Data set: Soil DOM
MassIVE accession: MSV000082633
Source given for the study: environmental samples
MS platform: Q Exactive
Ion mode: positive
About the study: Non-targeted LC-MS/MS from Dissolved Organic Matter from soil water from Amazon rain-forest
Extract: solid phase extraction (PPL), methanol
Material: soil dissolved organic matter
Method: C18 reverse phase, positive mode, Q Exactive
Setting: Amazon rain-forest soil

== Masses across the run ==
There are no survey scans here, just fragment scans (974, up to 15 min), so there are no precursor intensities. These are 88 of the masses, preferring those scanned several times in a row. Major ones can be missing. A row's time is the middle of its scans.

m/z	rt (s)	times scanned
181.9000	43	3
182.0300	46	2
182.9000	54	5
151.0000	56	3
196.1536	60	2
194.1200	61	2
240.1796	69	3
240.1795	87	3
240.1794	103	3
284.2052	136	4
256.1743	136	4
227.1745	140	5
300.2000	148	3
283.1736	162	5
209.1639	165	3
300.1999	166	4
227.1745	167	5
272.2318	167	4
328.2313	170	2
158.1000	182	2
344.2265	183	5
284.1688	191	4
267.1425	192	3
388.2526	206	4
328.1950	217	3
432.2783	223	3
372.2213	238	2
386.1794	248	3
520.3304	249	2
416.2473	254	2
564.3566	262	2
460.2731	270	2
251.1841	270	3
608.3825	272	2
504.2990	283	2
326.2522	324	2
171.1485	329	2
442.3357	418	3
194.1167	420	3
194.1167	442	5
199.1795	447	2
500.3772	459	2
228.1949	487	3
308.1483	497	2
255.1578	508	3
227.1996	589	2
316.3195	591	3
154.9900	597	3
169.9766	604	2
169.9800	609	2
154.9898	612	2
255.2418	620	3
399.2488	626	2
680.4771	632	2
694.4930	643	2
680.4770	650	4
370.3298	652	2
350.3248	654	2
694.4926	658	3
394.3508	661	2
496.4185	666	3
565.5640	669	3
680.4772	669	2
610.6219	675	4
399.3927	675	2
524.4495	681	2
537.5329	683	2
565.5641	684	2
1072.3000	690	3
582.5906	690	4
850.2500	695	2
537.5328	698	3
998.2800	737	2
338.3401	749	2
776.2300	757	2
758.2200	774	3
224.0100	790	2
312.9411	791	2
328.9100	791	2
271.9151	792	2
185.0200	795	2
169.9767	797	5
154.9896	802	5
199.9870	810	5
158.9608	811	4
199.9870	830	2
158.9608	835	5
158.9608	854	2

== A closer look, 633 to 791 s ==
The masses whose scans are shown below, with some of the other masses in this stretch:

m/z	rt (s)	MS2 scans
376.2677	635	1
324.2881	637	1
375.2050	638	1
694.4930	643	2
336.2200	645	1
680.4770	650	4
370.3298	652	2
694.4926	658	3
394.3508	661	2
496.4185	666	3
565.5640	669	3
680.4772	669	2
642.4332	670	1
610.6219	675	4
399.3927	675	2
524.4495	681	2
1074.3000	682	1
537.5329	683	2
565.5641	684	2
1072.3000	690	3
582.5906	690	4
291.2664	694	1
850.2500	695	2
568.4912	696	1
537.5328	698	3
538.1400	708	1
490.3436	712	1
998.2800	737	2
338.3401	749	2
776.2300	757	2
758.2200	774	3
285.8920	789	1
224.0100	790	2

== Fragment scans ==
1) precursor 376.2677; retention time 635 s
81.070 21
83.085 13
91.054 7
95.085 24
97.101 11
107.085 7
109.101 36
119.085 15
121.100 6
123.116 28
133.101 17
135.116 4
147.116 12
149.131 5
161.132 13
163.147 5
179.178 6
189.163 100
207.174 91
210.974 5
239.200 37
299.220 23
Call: C19H38NO6+; most likely C19H34O6 as [M+NH4]+. No structure assigned. (p = 0.99).
Fragment ions:
  81.070 C6H9+
  83.085 C6H11+
  91.054 C7H7+
  95.085 C7H11+
  97.101 C7H13+
  107.085 C8H11+
  109.101 C8H13+
  119.085 C9H11+
  121.100 C9H13+
  123.116 C9H15+
  133.101 C10H13+
  147.116 C11H15+
  149.131 C11H17+
  161.132 C12H17+
  163.147 C12H19+
  179.178 C13H23+ (loss of C6H15NO6)
  189.163 C14H21+
  239.200 C15H27O2+ (loss of C4H11NO4)
  299.220 C17H31O4+ (loss of C2H7NO2)

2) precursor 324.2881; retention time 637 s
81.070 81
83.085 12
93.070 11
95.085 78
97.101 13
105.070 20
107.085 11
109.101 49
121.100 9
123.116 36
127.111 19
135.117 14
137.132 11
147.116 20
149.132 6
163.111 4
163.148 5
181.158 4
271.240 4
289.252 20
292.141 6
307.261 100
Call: Composition C20H38NO2+; not identified further. (p = 1.00).
Fragment ions:
  81.070 C6H9+
  83.085 C6H11+
  93.070 C7H9+
  95.085 C7H11+
  97.101 C7H13+
  105.070 C8H9+
  107.085 C8H11+
  109.101 C8H13+
  121.100 C9H13+
  123.116 C9H15+
  127.111 C8H15O+ (loss of C12H23NO)
  135.117 C10H15+ (loss of C10H23NO2)
  137.132 C10H17+ (loss of C10H21NO2)
  147.116 C11H15+
  149.132 C11H17+ (loss of C9H21NO2)
  163.111 C11H15O+
  163.148 C12H19+ (loss of C8H19NO2)
  181.158 C12H21O+ (loss of C8H17NO)
  271.240 C20H31+ (loss of 2 H2O + NH3)
  289.252 C20H33O+ (loss of H2O + NH3)
  307.261 C20H35O2+ (loss of NH3)

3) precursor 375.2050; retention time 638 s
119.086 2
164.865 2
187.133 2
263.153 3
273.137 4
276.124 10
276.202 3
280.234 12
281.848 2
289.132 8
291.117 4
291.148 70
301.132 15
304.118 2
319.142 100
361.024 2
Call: C24H27N2O2+; most likely C24H26N2O2 as [M+H]+. No structure assigned. (p = 0.75).
Fragment ions:
  273.137 C19H17N2+ (loss of C5H10O2)
  276.124 C18H16N2O+•
  289.132 C19H17N2O+ (loss of C5H10O)
  291.148 C19H19N2O+ (loss of C5H8O)
  301.132 C20H17N2O+ (loss of C4H10O)
  319.142 C20H19N2O2+ (loss of C4H8)

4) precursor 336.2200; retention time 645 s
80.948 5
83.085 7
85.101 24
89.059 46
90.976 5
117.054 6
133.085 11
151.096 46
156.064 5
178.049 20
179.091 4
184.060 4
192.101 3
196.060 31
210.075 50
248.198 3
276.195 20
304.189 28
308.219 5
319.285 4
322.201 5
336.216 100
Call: Low-mass fragments fit 117.054 C5H9O3+, 89.059 C4H9O2+, 85.101 C6H13+, 83.085 C6H11+.

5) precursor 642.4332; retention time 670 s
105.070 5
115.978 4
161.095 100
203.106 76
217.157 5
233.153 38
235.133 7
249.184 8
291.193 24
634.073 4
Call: Candidate ion formulas, none certain: C38H60NO7+ 0.80. Top candidate: [M+H]+ of C38H59NO7. Under C38H60NO7+: fragment formulas: 291.193 C18H27O3+, 249.184 C16H25O2+, 235.133 C14H19O3+, 233.153 C15H21O2+, 203.106 C13H15O2+, 161.095 C11H13O+, 105.070 C8H9+.

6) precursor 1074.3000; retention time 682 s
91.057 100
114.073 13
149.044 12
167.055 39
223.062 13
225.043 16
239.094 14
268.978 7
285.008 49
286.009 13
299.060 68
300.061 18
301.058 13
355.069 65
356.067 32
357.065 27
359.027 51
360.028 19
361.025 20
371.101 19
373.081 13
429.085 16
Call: Reads as siloxane background ion. (p = 0.95)

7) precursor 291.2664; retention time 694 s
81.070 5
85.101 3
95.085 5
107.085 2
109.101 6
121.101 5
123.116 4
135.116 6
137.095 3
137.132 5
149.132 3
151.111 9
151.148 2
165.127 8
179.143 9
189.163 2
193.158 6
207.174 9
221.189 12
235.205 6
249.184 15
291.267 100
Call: Composition C20H35O+; not identified further. (p = 1.00).
Fragment ions:
  81.070 C6H9+
  85.101 C6H13+
  95.085 C7H11+ (loss of C13H24O)
  107.085 C8H11+ (loss of C12H24O)
  109.101 C8H13+ (loss of C12H22O)
  121.101 C9H13+ (loss of C11H22O)
  123.116 C9H15+ (loss of C11H20O)
  135.116 C10H15+ (loss of C10H20O)
  137.095 C9H13O+ (loss of C11H22)
  137.132 C10H17+ (loss of C10H18O)
  149.132 C11H17+ (loss of C9H18O)
  151.111 C10H15O+ (loss of C10H20)
  151.148 C11H19+ (loss of C9H16O)
  165.127 C11H17O+ (loss of C9H18)
  179.143 C12H19O+ (loss of C8H16)
  189.163 C14H21+ (loss of C6H14O)
  193.158 C13H21O+ (loss of C7H14)
  207.174 C14H23O+ (loss of C6H12)
  221.189 C15H25O+ (loss of C5H10)
  235.205 C16H27O+ (loss of C4H8)
  291.267 precursor

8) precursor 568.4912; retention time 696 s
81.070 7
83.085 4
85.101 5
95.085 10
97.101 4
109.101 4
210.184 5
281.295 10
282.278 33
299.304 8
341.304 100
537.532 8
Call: Composition C34H66NO5+; not identified further. This scan alone may not settle the call. (p = 0.91).
Fragment ions:
  81.070 C6H9+
  83.085 C6H11+
  85.101 C6H13+
  95.085 C7H11+
  97.101 C7H13+
  109.101 C8H13+
  210.184 C13H24NO+
  282.278 C18H36NO+
  341.304 C21H41O3+

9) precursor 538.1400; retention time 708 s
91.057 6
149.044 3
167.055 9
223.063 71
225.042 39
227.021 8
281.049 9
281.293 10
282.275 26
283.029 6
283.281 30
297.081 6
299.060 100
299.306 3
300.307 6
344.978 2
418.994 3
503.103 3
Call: Reads as siloxane background ion. (p = 0.95)

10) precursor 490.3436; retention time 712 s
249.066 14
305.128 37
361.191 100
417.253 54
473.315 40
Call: Best ion formula, uncertain: C29H49NO3P+. (p = 0.78). Class: Benzene and substituted derivatives.
Fragment ions:
  249.066 C13H14O3P+
  305.128 C17H22O3P+ (loss of C12H27N)
  361.191 C21H30O3P+ (loss of C8H19N)
  417.253 C25H38O3P+ (loss of C4H11N)
  473.315 C29H46O3P+ (loss of NH3)

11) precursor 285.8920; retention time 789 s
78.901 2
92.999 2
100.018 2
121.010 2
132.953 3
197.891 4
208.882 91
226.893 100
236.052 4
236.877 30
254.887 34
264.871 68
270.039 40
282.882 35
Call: Reads as inorganic or metal-containing ion. (p = 0.80)

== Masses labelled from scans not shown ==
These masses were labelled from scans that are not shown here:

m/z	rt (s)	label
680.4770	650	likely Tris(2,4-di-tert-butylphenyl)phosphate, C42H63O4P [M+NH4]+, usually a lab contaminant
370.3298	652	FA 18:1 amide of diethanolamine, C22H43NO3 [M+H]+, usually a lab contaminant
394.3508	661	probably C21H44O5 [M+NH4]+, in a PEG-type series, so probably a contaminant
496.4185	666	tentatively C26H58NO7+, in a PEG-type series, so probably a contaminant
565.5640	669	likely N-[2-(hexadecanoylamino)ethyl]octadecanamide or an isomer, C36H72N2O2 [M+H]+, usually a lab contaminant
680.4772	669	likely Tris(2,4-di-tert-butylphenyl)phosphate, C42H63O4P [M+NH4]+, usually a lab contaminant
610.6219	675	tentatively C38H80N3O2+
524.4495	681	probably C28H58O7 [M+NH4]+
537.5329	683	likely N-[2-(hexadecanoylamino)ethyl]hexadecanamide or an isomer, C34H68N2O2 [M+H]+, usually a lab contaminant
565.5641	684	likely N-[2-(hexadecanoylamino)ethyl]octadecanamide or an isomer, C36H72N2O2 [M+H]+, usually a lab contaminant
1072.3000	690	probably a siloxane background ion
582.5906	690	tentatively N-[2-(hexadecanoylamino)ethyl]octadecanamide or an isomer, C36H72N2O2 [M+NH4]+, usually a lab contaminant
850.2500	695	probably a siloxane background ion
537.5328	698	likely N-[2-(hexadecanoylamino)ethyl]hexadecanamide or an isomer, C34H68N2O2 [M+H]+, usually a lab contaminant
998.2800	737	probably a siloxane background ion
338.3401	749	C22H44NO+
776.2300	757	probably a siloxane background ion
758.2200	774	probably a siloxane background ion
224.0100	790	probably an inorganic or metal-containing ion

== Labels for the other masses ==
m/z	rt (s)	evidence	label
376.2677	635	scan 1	probably C19H34O6 [M+NH4]+
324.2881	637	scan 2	C20H38NO2+
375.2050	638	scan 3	probably C24H26N2O2 [M+H]+
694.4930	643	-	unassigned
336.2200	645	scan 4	unassigned
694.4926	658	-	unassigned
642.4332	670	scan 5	unassigned
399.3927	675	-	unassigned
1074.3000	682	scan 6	probably a siloxane background ion
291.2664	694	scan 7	C20H35O+
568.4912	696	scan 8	probably C34H66NO5+
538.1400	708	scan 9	probably a siloxane background ion
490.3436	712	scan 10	tentatively C29H49NO3P+
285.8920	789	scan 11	probably an inorganic or metal-containing ion